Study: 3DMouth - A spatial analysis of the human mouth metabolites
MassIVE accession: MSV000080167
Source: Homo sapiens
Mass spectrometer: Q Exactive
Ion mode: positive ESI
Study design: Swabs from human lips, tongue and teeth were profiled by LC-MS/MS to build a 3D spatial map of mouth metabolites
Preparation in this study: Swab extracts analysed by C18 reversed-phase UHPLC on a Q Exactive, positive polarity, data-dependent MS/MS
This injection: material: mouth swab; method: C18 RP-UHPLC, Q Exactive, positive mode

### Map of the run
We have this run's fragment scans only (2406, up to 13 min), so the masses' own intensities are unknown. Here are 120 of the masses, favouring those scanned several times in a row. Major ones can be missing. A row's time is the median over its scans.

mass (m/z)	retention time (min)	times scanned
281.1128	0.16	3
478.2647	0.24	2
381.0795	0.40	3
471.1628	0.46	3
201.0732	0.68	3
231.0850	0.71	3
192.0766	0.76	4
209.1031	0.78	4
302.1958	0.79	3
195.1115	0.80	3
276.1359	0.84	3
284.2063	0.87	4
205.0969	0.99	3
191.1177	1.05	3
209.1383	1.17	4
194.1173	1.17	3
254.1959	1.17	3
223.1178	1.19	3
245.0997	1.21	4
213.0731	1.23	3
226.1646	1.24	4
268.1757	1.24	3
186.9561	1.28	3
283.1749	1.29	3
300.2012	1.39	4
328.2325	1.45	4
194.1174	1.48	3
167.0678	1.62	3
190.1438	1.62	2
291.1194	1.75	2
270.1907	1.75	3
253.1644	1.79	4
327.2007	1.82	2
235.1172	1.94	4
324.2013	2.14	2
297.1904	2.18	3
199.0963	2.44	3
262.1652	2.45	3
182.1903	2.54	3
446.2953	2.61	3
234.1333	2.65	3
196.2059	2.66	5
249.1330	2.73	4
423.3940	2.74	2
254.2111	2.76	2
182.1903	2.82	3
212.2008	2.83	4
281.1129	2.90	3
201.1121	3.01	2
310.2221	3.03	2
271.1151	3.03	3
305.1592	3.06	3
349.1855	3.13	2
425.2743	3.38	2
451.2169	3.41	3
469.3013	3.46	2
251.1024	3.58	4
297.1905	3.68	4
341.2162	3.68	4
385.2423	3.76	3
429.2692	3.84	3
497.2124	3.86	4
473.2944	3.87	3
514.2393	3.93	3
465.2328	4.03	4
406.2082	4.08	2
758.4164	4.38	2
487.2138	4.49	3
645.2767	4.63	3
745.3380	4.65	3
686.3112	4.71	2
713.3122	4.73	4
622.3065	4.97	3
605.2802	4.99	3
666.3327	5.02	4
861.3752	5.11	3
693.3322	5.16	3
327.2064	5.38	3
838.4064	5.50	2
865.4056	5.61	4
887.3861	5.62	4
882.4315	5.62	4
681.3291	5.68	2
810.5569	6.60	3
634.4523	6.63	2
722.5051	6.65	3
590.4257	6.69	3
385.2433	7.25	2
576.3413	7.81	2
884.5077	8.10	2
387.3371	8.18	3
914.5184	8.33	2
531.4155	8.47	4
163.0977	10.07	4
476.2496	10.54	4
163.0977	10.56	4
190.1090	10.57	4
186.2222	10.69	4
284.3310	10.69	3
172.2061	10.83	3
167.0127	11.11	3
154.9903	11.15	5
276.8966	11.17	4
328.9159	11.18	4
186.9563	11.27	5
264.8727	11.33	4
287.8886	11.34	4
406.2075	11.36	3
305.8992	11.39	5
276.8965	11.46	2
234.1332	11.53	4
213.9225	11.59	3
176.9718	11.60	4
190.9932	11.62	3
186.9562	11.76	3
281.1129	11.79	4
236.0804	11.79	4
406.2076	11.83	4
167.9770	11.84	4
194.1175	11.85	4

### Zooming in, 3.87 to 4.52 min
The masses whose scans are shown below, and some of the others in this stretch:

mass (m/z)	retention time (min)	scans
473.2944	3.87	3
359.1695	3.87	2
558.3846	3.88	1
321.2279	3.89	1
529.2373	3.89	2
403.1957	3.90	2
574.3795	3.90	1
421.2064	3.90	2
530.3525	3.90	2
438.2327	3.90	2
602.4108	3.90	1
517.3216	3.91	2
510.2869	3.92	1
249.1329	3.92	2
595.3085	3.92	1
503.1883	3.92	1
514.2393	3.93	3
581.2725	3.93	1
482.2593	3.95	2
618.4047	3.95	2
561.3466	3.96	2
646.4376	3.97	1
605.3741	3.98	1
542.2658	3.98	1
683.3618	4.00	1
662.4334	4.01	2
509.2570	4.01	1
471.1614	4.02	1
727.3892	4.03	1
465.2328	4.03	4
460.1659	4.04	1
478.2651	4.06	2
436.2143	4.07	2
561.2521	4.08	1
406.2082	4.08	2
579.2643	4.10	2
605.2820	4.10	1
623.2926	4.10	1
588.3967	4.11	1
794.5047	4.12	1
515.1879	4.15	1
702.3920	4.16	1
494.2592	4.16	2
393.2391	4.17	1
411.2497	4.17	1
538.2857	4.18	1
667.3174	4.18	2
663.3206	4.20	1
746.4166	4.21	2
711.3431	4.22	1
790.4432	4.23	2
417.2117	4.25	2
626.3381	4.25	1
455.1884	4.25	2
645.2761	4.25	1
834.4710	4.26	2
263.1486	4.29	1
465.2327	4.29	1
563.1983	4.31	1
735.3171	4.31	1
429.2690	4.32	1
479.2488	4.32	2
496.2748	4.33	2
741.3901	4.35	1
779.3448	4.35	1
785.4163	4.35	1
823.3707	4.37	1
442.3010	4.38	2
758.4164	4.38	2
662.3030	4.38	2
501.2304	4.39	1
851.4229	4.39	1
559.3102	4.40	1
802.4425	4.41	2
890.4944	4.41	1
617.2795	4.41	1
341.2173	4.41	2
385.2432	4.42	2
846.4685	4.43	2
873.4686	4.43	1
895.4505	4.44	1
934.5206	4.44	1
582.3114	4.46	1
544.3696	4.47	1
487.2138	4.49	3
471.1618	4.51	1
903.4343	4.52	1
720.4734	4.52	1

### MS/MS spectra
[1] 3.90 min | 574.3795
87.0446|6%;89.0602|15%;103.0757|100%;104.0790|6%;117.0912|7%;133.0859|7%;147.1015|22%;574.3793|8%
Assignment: [M+NH4]+ of C26H52O12; best candidate, uncertain: C=CCOCCOCCOCCOCCOCCOCCOCCOCCOCCOCCOCCOC. Confidence 0.50. Class: Organooxygen compounds.
Assigned peaks: 87.0446: C4H7O2+ | 89.0602: C4H9O2+ | 103.0757: C5H11O2+ | 117.0912: C6H13O2+ | 133.0859: C6H13O3+ | 147.1015: C7H15O3+ | 574.3793: precursor
Structure candidates for C26H52O12 [M+NH4]+, most likely first: 50% C=CCOCCOCCOCCOCCOCCOCCOCCOCCOCCOCCOCCOC | 6% COCCOCCOCCOCCOCCOCCOCCOCCOCCOCCOC1CCCCO1 | 5% COCCOCCOCCOCCOCCOCCOCCOCCOCCOCCC(=O)OC(C)(C)C | 39% not listed

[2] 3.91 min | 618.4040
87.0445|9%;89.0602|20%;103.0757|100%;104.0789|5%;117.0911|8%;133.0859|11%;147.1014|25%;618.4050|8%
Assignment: [M+NH4]+ of C28H56O13; best candidate, uncertain: C=CCOCCOCCOCCOCCOCCOCCOCCOCCOCCOCCOCCOCCOC. Confidence 0.57. Class: Organooxygen compounds.
Assigned peaks: 87.0445: C4H7O2+ | 89.0602: C4H9O2+ | 103.0757: C5H11O2+ | 117.0911: C6H13O2+ | 133.0859: C6H13O3+ | 147.1014: C7H15O3+ | 618.4050: precursor
Structure candidates for C28H56O13 [M+NH4]+, most likely first: 57% C=CCOCCOCCOCCOCCOCCOCCOCCOCCOCCOCCOCCOCCOC | 5% COCCOCCOCCOCCOCCOCCOCCOCCOCCOCCOCCOC1CCCCO1 | 3% C=COCCCOCCOCCOCCOCCOCCOCCOCCOCCOCCOCCOCCOC | 35% not listed

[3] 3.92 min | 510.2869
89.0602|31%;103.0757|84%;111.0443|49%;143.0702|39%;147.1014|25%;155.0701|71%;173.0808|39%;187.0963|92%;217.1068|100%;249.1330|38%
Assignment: Likely formula C23H40O11 ([M+NH4]+, ion C23H44NO11+). This scan alone may not settle the call. Confidence 0.75.
Assigned peaks: 89.0602: C4H9O2+ | 103.0757: C5H11O2+ | 111.0443: C6H7O2+ | 143.0702: C7H11O3+ | 147.1014: C7H15O3+ | 187.0963: C9H15O4+ | 249.1330: C11H21O6+

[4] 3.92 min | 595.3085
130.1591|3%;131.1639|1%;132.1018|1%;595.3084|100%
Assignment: Comes out with scan 1, and the two masses fit one molecule, C26H52O12, as [M+NH4]+ there and [M+K]+ here. The ion is then C26H52KO12+.

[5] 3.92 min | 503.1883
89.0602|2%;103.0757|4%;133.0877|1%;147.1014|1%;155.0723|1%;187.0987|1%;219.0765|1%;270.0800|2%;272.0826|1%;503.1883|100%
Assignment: Likely formula C21H36O11 ([M+K]+, ion C21H36KO11+). Another ion of the same compound would help confirm this. Confidence 0.84.
Assigned peaks: 89.0602: C4H9O2+ | 103.0757: C5H11O2+ | 147.1014: C7H15O3+ | 270.0800: C18H15K+• | 503.1883: precursor

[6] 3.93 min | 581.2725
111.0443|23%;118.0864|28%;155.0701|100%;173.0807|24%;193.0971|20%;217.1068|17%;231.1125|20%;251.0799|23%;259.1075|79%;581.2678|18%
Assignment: Low-mass fragments fit 118.0864 C5H12NO2+.

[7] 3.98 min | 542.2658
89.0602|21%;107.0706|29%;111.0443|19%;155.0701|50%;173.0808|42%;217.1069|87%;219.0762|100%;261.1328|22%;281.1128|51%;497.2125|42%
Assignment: Low-mass fragments fit 107.0706 C4H11O3+, 89.0602 C4H9O2+. Often a marker: 89.0602 (polyethylene glycol unit); isomers are possible.

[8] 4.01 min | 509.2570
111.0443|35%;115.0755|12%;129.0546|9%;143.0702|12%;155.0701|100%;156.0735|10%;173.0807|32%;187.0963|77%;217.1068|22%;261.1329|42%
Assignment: Likely formula C23H40O12 ([M+H]+, ion C23H41O12+). Confidence 0.92. Class: Carboxylic acids and derivatives.
Assigned peaks: 111.0443: C6H7O2+ | 115.0755: C6H11O2+ | 129.0546: C6H9O3+ | 143.0702: C7H11O3+ | 187.0963: C9H15O4+ | 261.1329: C12H21O6+
Structure candidates for C23H40O12 [M+H]+, most likely first: 7% COCCOC(=O)CCCCC(=O)OCCOCCOC(=O)CCCCC(=O)OCCOCCO (in silico) | 3% COC(=O)CCCCC(=O)OCCOCCOC(=O)CCCCC(=O)OCCOCCOCCO (in silico) | 90% not listed

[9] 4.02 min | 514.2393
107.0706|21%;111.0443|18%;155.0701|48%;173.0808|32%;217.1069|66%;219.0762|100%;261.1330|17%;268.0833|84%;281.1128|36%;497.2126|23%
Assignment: Tentative composition C23H36N3O10+. Confidence 0.53.
Assigned peaks: 107.0706: C4H11O3+ | 111.0443: C6H7O2+ | 219.0762: C11H11N2O3+ | 261.1330: C12H21O6+ | 268.0833: C12H14NO6+ | 281.1128: C13H17N2O5+ | 497.2126: C23H33N2O10+ (loss of NH3)

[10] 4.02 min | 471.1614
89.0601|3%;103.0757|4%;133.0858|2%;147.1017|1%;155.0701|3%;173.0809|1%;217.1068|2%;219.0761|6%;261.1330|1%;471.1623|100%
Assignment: Low-mass fragments fit 89.0601 C4H9O2+. Often a marker: 89.0601 (polyethylene glycol unit); isomers are possible.

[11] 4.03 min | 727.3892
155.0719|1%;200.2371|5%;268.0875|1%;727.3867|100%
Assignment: Tentative composition C32H64KO15+. Another ion of the same compound would help confirm this.

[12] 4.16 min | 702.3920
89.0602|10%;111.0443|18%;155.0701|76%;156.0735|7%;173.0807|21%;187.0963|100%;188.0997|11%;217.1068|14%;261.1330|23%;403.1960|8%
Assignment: Likely formula C31H56O16 ([M+NH4]+, ion C31H60NO16+). Confidence 0.97.
Assigned peaks: 89.0602: C4H9O2+ | 111.0443: C6H7O2+ | 187.0963: C9H15O4+ | 261.1330: C12H21O6+

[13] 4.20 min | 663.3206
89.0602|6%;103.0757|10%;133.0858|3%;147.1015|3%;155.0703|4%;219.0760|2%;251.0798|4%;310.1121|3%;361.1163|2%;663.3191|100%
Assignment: Low-mass fragments fit 89.0602 C4H9O2+. Often a marker: 89.0602 (polyethylene glycol unit); isomers are possible.

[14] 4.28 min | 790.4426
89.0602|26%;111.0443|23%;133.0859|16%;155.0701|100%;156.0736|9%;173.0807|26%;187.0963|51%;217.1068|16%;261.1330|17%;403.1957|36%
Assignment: Tentative composition C35H68NO18+. Confidence 0.65.
Assigned peaks: 89.0602: C4H9O2+ | 111.0443: C6H7O2+ | 133.0859: C6H13O3+ | 187.0963: C9H15O4+ | 261.1330: C12H21O6+ | 403.1957: C19H31O9+

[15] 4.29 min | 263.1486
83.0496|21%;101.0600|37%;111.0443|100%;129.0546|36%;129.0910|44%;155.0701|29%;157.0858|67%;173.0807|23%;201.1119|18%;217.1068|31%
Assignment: Likely formula C12H22O6 ([M+H]+, ion C12H23O6+). Confidence 1.00. Class: Fatty Acyls.
Assigned peaks: 83.0496: C5H7O+ | 101.0600: C5H9O2+ | 111.0443: C6H7O2+ | 129.0546: C6H9O3+ | 129.0910: C7H13O2+ | 157.0858: C8H13O3+ | 201.1119: C10H17O4+ (loss of C2H6O2)
Structure candidates for C12H22O6 [M+H]+, most likely first: 21% CCOC(=O)CCCCC(=O)OCCOCCO (in silico) | 79% not listed

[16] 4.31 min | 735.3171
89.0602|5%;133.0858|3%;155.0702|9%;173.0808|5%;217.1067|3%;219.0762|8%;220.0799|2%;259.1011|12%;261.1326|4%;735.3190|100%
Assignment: Tentative composition C32H56KO16+. Another ion of the same compound would help confirm this. Confidence 0.72.
Assigned peaks: 89.0602: C4H9O2+ | 133.0858: C6H13O3+ | 259.1011: C8H19O9+ | 261.1326: C12H21O6+ | 735.3190: precursor

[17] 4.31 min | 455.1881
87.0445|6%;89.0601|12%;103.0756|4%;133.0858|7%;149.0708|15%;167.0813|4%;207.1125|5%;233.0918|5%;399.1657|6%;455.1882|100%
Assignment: Likely formula C20H32O10 ([M+Na]+, ion C20H32NaO10+). Another ion of the same compound would help confirm this. Confidence 0.81.
Assigned peaks: 87.0445: C4H7O2+ | 89.0601: C4H9O2+ | 103.0756: C5H11O2+ | 133.0858: C6H13O3+ | 455.1882: precursor

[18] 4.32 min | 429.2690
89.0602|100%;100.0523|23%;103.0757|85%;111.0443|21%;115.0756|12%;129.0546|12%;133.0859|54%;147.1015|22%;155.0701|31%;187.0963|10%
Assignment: [M+H]+ of C19H40O10, probably nonaethylene glycol monomethyl ether, COCCOCCOCCOCCOCCOCCOCCOCCOCCO. Confidence 0.73. Class: Organooxygen compounds.
Assigned peaks: 89.0602: C4H9O2+ | 103.0757: C5H11O2+ from *CCOCCOC | 111.0443: C6H7O2+ | 115.0756: C6H11O2+ | 129.0546: C6H9O3+ | 133.0859: C6H13O3+ | 147.1015: C7H15O3+ from *CCOCCOCCOC | 187.0963: C9H15O4+
Structure candidates for C19H40O10 [M+H]+, most likely first: 73% nonaethylene glycol monomethyl ether, COCCOCCOCCOCCOCCOCCOCCOCCOCCO | 27% not listed

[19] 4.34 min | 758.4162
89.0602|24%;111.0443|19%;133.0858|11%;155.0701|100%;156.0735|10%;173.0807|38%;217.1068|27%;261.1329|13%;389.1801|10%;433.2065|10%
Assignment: Tentative composition C34H64NO17+. Confidence 0.60.
Assigned peaks: 89.0602: C4H9O2+ | 111.0443: C6H7O2+ | 133.0858: C6H13O3+ | 261.1329: C12H21O6+ | 389.1801: C18H29O9+ | 433.2065: C20H33O10+

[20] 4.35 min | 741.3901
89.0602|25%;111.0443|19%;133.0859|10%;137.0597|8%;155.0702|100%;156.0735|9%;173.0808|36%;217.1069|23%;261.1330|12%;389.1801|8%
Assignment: Low-mass fragments fit 89.0602 C4H9O2+. Often a marker: 89.0602 (polyethylene glycol unit); isomers are possible. Tentative formulas, best first: C34H61O17+ 0.27.

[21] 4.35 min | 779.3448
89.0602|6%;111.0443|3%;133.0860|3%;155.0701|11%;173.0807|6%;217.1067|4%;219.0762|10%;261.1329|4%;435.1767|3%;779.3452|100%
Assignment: Low-mass fragments fit 89.0602 C4H9O2+. Often a marker: 89.0602 (polyethylene glycol unit); isomers are possible.

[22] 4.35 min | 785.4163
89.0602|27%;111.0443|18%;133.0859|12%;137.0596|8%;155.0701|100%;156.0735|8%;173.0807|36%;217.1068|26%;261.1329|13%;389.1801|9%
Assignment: Tentative composition C36H65O18+. Another ion of the same compound would help confirm this. Confidence 0.80.
Assigned peaks: 89.0602: C4H9O2+ | 111.0443: C6H7O2+ | 133.0859: C6H13O3+ | 137.0596: C8H9O2+ | 261.1329: C12H21O6+ | 389.1801: C18H29O9+

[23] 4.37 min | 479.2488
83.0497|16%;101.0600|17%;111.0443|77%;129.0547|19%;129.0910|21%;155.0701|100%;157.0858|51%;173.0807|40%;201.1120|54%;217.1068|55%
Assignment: Likely formula C22H38O11 ([M+H]+, ion C22H39O11+). Confidence 0.79.
Assigned peaks: 83.0497: C5H7O+ | 101.0600: C5H9O2+ | 111.0443: C6H7O2+ | 129.0547: C6H9O3+ | 129.0910: C7H13O2+ | 157.0858: C8H13O3+ | 201.1120: C10H17O4+
Structure candidates for C22H38O11 [M+H]+, most likely first: 7% CCOC(=O)CCCCC(=O)OCCOCCOCCOC(=O)CCCCC(=O)OCCO (in silico) | 3% CCOC(=O)CCCCC(=O)OCCOCCOC(=O)CCCCC(=O)OCCOCCO (in silico) | 90% not listed

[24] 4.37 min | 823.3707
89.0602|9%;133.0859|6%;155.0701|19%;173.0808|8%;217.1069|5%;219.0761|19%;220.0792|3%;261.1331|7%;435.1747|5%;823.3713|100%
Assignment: Tentative composition C36H64KO18+. Another ion of the same compound would help confirm this. Confidence 0.77.
Assigned peaks: 89.0602: C4H9O2+ | 133.0859: C6H13O3+ | 261.1331: C12H21O6+ | 823.3713: precursor

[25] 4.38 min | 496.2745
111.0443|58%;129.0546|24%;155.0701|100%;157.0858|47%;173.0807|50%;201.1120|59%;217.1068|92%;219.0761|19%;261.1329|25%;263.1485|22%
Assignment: Appears at about the same time as scan 23, and the two masses fit one molecule, C22H38O11, as [M+H]+ there and [M+NH4]+ here. That would make the ion C22H42NO11+.
Assigned peaks: 111.0443: C6H7O2+ | 129.0546: C6H9O3+ | 157.0858: C8H13O3+ | 201.1120: C10H17O4+ | 261.1329: C12H21O6+ | 263.1485: C12H23O6+

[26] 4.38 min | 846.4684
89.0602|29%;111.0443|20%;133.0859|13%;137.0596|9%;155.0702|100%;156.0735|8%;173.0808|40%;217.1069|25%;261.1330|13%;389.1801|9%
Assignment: Tentative composition C38H72NO19+. Confidence 0.53.
Assigned peaks: 89.0602: C4H9O2+ | 111.0443: C6H7O2+ | 133.0859: C6H13O3+ | 137.0596: C8H9O2+ | 261.1330: C12H21O6+ | 389.1801: C18H29O9+

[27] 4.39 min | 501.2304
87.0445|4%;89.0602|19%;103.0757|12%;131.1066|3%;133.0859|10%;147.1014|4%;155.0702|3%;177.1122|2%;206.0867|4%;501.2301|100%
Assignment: Comes out with scan 23, and together they fit one molecule, C22H38O11, as [M+H]+ there and [M+Na]+ here. The ion is then C22H38NaO11+.
Assigned peaks: 87.0445: C4H7O2+ | 89.0602: C4H9O2+ | 103.0757: C5H11O2+ | 131.1066: C7H15O2+ | 133.0859: C6H13O3+ | 147.1014: C7H15O3+ | 177.1122: C8H17O4+ | 501.2301: precursor

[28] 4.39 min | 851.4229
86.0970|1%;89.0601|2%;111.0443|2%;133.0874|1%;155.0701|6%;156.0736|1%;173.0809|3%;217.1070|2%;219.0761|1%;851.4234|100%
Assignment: Low-mass fragments fit 89.0601 C4H9O2+, 86.0970 C5H12N+. Often a marker: 89.0601 (polyethylene glycol unit), 86.0970 (leucine or isoleucine immonium); isomers are possible.

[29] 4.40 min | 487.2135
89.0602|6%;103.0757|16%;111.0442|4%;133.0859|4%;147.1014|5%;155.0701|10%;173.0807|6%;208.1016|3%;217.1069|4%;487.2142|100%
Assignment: Tentative composition C21H36NaO11+. Another ion of the same compound would help confirm this. Confidence 0.69.
Assigned peaks: 89.0602: C4H9O2+ | 103.0757: C5H11O2+ | 111.0442: C6H7O2+ | 133.0859: C6H13O3+ | 147.1014: C7H15O3+ | 487.2142: precursor

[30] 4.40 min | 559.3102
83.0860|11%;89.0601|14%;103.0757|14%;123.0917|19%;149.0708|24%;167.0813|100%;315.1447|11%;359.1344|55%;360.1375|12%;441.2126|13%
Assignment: Low-mass fragments fit 123.0917 C7H11N2+, 89.0601 C4H9O2+, 83.0860 C6H11+.

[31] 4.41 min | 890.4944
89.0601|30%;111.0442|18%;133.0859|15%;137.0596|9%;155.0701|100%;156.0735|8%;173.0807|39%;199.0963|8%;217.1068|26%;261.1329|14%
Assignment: Tentative composition C40H76NO20+. Confidence 0.85.
Assigned peaks: 89.0601: C4H9O2+ | 111.0442: C6H7O2+ | 133.0859: C6H13O3+ | 137.0596: C8H9O2+ | 199.0963: C10H15O4+ | 261.1329: C12H21O6+

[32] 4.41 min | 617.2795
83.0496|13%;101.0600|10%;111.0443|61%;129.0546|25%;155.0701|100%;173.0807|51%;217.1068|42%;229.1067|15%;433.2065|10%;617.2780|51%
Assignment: Likely formula C27H46O14 ([M+Na]+, ion C27H46NaO14+). Another ion of the same compound would help confirm this. Confidence 0.73.
Assigned peaks: 83.0496: C5H7O+ | 101.0600: C5H9O2+ | 111.0443: C6H7O2+ | 129.0546: C6H9O3+ | 617.2780: precursor

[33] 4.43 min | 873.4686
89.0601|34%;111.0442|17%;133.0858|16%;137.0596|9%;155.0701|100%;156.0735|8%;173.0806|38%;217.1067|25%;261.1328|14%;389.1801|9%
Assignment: Tentative composition C40H73O20+. Another ion of the same compound would help confirm this. Confidence 0.73.
Assigned peaks: 89.0601: C4H9O2+ | 111.0442: C6H7O2+ | 133.0858: C6H13O3+ | 137.0596: C8H9O2+ | 261.1328: C12H21O6+ | 389.1801: C18H29O9+

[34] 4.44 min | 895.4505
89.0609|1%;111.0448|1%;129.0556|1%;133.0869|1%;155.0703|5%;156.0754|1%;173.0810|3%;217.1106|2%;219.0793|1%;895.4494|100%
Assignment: Tentative composition C40H72NaO20+. Another ion of the same compound would help confirm this. Confidence 0.82.
Assigned peaks: 89.0609: C4H9O2+ | 111.0448: C6H7O2+ | 129.0556: C6H9O3+ | 133.0869: C6H13O3+ | 895.4494: precursor

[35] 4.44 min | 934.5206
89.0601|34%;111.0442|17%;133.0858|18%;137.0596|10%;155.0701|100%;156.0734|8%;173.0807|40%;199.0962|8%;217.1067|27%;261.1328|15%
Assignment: Low-mass fragments fit 89.0601 C4H9O2+. Often a marker: 89.0601 (polyethylene glycol unit); isomers are possible.

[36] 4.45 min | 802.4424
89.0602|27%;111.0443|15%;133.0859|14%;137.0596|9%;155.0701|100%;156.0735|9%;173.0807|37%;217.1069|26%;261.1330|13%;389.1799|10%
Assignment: Tentative composition C36H68NO18+. Confidence 0.81.
Assigned peaks: 89.0602: C4H9O2+ | 111.0443: C6H7O2+ | 133.0859: C6H13O3+ | 137.0596: C8H9O2+ | 261.1330: C12H21O6+ | 389.1799: C18H29O9+

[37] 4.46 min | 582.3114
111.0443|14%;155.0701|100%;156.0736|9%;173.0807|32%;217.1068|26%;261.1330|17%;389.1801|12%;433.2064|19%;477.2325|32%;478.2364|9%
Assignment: Tentative composition C26H48NO13+. Confidence 0.54.
Assigned peaks: 111.0443: C6H7O2+ | 261.1330: C12H21O6+ | 389.1801: C18H29O9+ | 433.2064: C20H33O10+ | 477.2325: C22H37O11+

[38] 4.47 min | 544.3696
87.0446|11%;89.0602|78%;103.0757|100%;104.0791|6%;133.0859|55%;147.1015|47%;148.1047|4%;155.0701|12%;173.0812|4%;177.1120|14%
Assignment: Likely formula C25H50O11 ([M+NH4]+, ion C25H54NO11+). Confidence 0.89.
Assigned peaks: 87.0446: C4H7O2+ | 89.0602: C4H9O2+ | 103.0757: C5H11O2+ | 133.0859: C6H13O3+ | 147.1015: C7H15O3+ | 177.1120: C8H17O4+

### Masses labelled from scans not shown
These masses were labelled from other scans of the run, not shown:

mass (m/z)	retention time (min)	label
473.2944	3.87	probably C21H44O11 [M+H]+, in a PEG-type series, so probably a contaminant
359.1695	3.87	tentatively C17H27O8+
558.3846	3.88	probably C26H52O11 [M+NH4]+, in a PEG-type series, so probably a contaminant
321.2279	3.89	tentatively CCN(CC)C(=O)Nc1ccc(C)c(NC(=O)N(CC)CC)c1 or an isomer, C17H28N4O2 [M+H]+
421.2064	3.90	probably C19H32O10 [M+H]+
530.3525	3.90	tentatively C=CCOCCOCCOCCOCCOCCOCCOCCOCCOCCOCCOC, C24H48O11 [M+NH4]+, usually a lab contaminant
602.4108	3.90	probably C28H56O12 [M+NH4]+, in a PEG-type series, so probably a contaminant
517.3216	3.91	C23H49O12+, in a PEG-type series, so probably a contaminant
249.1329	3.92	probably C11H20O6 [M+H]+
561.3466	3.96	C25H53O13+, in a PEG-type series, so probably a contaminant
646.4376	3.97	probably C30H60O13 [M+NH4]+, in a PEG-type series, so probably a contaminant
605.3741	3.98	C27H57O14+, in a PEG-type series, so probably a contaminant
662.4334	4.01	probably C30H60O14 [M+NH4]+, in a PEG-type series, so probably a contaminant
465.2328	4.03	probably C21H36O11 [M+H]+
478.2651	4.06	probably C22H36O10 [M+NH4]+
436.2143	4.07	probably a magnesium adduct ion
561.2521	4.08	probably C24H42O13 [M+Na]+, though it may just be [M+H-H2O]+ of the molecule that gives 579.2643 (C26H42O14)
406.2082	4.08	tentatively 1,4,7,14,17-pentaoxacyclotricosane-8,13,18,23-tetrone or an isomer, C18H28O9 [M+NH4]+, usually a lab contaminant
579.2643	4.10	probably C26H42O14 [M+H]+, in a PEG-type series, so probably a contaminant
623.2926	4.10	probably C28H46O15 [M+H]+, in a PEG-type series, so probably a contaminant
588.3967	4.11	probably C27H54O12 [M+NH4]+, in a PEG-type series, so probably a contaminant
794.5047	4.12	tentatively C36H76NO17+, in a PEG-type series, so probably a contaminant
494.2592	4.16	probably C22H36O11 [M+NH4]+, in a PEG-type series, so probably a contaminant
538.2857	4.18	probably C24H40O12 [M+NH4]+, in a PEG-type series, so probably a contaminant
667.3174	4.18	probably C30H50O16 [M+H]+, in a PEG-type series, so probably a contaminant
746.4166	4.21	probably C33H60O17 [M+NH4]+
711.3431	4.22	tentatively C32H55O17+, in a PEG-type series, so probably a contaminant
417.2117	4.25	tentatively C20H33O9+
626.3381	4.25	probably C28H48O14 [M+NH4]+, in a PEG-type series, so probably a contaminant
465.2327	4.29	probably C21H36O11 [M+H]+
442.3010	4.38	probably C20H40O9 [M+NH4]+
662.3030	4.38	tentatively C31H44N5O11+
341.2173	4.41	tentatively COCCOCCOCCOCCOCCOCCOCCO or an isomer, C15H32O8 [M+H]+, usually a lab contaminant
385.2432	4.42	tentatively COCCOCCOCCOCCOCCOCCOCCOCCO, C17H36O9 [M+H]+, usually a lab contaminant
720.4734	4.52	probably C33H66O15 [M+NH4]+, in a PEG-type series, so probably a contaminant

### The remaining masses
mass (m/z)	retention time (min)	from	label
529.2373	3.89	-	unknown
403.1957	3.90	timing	probably [M+H-H2O]+ of the molecule that gives 421.2064 (C19H32O10)
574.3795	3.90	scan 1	tentatively C=CCOCCOCCOCCOCCOCCOCCOCCOCCOCCOCCOCCOC, C26H52O12 [M+NH4]+, usually a lab contaminant
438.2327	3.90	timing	probably [M+NH4]+ of the molecule that gives 421.2064 (C19H32O10)
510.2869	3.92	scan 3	probably C23H40O11 [M+NH4]+
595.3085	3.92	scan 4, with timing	probably [M+K]+ of the molecule that gives 574.3795 (tentatively C=CCOCCOCCOCCOCCOCCOCCOCCOCCOCCOCCOCCOC), usually a lab contaminant
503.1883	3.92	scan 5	probably C21H36O11 [M+K]+
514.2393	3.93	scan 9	tentatively C23H36N3O10+
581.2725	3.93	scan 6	unknown
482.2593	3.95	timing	probably [M+NH4]+ of the molecule that gives 503.1883 (C21H36O11)
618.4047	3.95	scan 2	tentatively C=CCOCCOCCOCCOCCOCCOCCOCCOCCOCCOCCOCCOCCOC, C28H56O13 [M+NH4]+, usually a lab contaminant
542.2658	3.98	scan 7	unknown
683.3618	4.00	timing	probably [M+K]+ of the molecule that gives 662.4334 (C30H60O14), in a PEG-type series, so probably a contaminant
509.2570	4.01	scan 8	probably C23H40O12 [M+H]+
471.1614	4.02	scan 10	unknown
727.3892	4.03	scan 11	tentatively C32H64KO15+, in a PEG-type series, so probably a contaminant
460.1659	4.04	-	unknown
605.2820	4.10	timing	probably [M+H-H2O]+ of the molecule that gives 623.2926 (C28H46O15), in a PEG-type series, so probably a contaminant
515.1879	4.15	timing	probably [M+K]+ of the molecule that gives 494.2592 (C22H36O11), in a PEG-type series, so probably a contaminant
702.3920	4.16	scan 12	probably C31H56O16 [M+NH4]+
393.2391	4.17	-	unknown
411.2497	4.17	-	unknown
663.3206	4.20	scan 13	unknown
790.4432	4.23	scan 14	tentatively C35H68NO18+
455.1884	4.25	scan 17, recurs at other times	probably C20H32O10 [M+Na]+ (perhaps background, or a peak's tail)
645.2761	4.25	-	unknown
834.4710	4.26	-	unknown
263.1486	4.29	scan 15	probably C12H22O6 [M+H]+
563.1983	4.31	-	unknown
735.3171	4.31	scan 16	tentatively C32H56KO16+
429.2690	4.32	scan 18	likely nonaethylene glycol monomethyl ether, C19H40O10 [M+H]+, usually a lab contaminant
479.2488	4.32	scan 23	probably C22H38O11 [M+H]+
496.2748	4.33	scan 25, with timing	probably [M+NH4]+ of the molecule that gives 479.2488 (C22H38O11)
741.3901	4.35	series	probably an ethoxylated polymer, one of a series 44.026 Da apart in neutral mass
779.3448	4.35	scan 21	unknown
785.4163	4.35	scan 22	tentatively C36H65O18+, in a PEG-type series, so probably a contaminant
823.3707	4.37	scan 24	tentatively C36H64KO18+
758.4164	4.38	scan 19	tentatively C34H64NO17+, in a PEG-type series, so probably a contaminant
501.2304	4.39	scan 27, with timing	probably [M+Na]+ of the molecule that gives 479.2488 (C22H38O11)
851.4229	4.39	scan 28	unknown
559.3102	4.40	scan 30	unknown
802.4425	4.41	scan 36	tentatively C36H68NO18+, in a PEG-type series, so probably a contaminant
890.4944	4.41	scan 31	tentatively C40H76NO20+, in a PEG-type series, so probably a contaminant
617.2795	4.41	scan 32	probably C27H46O14 [M+Na]+
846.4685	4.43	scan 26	tentatively C38H72NO19+, in a PEG-type series, so probably a contaminant
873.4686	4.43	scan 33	tentatively C40H73O20+, in a PEG-type series, so probably a contaminant
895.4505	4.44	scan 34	tentatively C40H72NaO20+
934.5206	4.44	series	probably an ethoxylated polymer, one of a series 44.026 Da apart in neutral mass
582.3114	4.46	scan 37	tentatively C26H48NO13+, in a PEG-type series, so probably a contaminant
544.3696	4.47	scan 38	probably C25H50O11 [M+NH4]+, in a PEG-type series, so probably a contaminant
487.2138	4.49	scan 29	tentatively C21H36NaO11+
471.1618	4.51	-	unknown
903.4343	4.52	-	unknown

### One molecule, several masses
- At 3.90 min, 2 masses probably come from one molecule, tentatively C=CCOCCOCCOCCOCCOCCOCCOCCOCCOCCOCCOCCOC (C26H52O12), usually a lab contaminant: 574.3795 [M+NH4]+ and 595.3085 [M+K]+.
- At 3.90 min, 3 masses probably come from one molecule, C19H32O10: 421.2064 [M+H]+, 438.2327 [M+NH4]+ and 403.1957 [M+H-H2O]+.
- At 3.92 min, 2 masses probably come from one molecule, C21H36O11: 503.1883 [M+K]+ and 482.2593 [M+NH4]+.
- At 4.01 min, 2 masses probably come from one molecule, C30H60O14, in a PEG-type series, so probably a contaminant: 662.4334 [M+NH4]+ and 683.3618 [M+K]+.
- At 4.10 min, 2 masses probably come from one molecule, C28H46O15, in a PEG-type series, so probably a contaminant: 623.2926 [M+H]+ and 605.2820 [M+H-H2O]+.
- At 4.16 min, 2 masses probably come from one molecule, C22H36O11, in a PEG-type series, so probably a contaminant: 494.2592 [M+NH4]+ and 515.1879 [M+K]+.
- At 4.32 min, 3 masses probably come from one molecule, C22H38O11: 479.2488 [M+H]+, 501.2304 [M+Na]+ and 496.2748 [M+NH4]+.